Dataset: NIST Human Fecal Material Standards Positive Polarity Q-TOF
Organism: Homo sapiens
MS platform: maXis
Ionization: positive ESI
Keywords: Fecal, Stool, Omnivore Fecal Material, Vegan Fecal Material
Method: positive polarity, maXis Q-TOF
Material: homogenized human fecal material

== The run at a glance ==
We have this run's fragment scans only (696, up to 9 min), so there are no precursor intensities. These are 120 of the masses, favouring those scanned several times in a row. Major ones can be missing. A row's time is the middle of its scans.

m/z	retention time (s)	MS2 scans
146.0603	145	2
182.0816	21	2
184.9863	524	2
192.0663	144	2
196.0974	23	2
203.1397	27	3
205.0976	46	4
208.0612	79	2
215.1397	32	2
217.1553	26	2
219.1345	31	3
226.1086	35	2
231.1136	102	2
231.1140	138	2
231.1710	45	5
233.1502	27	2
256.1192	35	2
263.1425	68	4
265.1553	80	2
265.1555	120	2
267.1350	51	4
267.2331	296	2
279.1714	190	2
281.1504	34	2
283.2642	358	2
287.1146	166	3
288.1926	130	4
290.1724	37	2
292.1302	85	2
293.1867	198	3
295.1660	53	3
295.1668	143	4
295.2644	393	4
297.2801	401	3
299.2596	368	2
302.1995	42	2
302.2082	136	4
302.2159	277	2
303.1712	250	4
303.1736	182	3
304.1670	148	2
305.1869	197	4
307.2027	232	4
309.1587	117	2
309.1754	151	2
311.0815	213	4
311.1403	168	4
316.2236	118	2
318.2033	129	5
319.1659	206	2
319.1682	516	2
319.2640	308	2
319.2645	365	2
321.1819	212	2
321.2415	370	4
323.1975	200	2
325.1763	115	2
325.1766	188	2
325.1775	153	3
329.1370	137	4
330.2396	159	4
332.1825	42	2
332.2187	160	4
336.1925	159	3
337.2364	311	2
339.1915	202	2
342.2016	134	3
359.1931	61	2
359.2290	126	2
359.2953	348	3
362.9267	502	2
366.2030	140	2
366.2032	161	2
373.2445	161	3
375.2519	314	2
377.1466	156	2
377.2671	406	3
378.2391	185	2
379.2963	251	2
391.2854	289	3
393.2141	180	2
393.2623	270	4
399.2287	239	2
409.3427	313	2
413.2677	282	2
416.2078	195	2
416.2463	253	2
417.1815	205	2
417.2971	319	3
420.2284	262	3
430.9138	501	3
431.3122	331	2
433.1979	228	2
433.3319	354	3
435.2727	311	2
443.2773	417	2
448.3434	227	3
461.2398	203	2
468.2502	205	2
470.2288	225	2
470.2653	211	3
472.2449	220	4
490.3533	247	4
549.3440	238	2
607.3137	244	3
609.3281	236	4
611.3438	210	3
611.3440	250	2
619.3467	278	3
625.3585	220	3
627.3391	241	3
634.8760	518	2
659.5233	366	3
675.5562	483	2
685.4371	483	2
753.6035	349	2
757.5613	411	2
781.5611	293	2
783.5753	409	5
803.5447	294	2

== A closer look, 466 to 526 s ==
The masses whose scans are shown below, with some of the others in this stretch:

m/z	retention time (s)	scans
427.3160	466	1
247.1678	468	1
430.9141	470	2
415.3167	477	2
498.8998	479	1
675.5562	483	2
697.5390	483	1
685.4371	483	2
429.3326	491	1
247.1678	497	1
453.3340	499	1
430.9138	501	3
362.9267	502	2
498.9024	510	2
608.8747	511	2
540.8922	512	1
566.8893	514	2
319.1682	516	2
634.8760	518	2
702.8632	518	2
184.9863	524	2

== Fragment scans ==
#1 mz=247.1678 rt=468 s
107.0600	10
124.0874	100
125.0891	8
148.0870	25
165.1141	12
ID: Tentative composition C12H19N6+.
Annotated peaks: 107.0600: C6H7N2+ | 124.0874: C6H10N3+ | 148.0870: C8H10N3+ | 165.1141: C8H13N4+

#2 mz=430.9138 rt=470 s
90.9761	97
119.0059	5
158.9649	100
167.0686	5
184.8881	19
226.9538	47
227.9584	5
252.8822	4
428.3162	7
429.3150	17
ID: Likely salt cluster ion.

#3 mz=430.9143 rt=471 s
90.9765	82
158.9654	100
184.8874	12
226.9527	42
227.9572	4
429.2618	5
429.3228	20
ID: Likely salt cluster ion.

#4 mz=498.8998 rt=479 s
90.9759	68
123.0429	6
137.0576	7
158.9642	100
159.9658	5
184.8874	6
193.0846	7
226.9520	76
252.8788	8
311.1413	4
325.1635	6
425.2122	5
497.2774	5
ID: Likely salt cluster ion.

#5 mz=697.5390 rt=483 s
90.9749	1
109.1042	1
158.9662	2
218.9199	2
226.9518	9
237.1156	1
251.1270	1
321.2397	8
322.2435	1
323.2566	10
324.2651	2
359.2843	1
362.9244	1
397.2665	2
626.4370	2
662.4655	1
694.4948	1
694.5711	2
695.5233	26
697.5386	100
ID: Tentative composition C42H74NaO6+.

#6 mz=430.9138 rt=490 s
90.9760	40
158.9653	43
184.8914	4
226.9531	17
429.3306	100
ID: Likely salt cluster ion.

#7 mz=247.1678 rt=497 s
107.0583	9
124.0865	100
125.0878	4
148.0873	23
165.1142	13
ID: Tentative composition C12H19N6+.
Annotated peaks: 124.0865: C6H10N3+ | 148.0873: C8H10N3+ | 165.1142: C8H13N4+

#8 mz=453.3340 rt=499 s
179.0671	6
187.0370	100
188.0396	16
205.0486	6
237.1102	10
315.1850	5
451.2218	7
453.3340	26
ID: Tentative composition C28H46NaO3+.
Possible structures for C28H46O3 [M+Na]+ (probability): Cc1c(O)cc2c(c1C=O)OC(C)(CCCC(C)CCCC(C)CCCC(C)C)CC2: 11% | Cc1cc(O)c(C=O)c2c1OC(C)(CCCC(C)CCCC(C)CCCC(C)C)CC2: 10% | CC(=O)c1c(O)ccc2c1OC(C)(CCCC(C)CCCC(C)CCCC(C)C)CC2: 6% | CC(=O)c1cc2c(cc1O)OC(C)(CCCC(C)CCCC(C)CCCC(C)C)CC2: 4% | not listed: 69%
Annotated peaks: 179.0671: C8H12NaO3+ | 187.0370: C9H8NaO3+ | 453.3340: C28H46NaO3+ (precursor)

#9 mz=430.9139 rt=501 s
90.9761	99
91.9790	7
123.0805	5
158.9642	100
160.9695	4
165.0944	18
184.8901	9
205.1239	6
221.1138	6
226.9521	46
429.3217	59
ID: Likely salt cluster ion.

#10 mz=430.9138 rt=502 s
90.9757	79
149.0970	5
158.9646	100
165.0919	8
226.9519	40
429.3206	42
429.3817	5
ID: Likely salt cluster ion.

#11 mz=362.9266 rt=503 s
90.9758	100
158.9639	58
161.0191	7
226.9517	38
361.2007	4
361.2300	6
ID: Likely salt cluster ion.

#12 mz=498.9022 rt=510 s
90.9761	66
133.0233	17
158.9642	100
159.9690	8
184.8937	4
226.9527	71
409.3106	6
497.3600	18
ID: Likely salt cluster ion.

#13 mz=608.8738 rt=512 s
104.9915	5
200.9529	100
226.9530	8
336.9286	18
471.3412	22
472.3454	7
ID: Likely inorganic or metal-containing ion.

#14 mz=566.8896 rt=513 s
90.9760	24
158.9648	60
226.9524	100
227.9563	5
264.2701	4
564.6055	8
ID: Likely salt cluster ion.

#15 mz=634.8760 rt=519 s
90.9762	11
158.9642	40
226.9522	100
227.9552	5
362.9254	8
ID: Likely salt cluster ion.

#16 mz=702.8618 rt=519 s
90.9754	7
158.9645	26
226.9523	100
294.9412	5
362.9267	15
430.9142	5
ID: Likely salt cluster ion. A better scan would help confirm this.

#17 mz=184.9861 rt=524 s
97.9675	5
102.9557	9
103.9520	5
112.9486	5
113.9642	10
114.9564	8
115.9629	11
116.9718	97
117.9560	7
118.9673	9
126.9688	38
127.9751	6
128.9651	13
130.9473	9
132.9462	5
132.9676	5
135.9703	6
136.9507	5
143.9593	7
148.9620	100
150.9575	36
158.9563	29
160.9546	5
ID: Likely inorganic or metal-containing ion.

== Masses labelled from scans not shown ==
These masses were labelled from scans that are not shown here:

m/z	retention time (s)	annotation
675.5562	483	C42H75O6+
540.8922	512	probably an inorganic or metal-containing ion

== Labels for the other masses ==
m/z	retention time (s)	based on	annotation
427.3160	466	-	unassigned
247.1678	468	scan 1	tentatively C12H19N6+
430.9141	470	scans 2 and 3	probably a salt cluster ion
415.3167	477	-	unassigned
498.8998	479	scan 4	probably a salt cluster ion
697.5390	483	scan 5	tentatively C42H74NaO6+
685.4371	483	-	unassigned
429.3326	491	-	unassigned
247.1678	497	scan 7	tentatively C12H19N6+
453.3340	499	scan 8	tentatively C28H46NaO3+
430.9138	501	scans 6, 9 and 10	probably a salt cluster ion
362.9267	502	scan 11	probably a salt cluster ion
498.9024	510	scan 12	probably a salt cluster ion
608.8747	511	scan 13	probably an inorganic or metal-containing ion
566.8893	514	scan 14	probably a salt cluster ion
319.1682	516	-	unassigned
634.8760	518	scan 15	probably a salt cluster ion
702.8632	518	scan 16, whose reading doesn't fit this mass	unassigned
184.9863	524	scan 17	probably an inorganic or metal-containing ion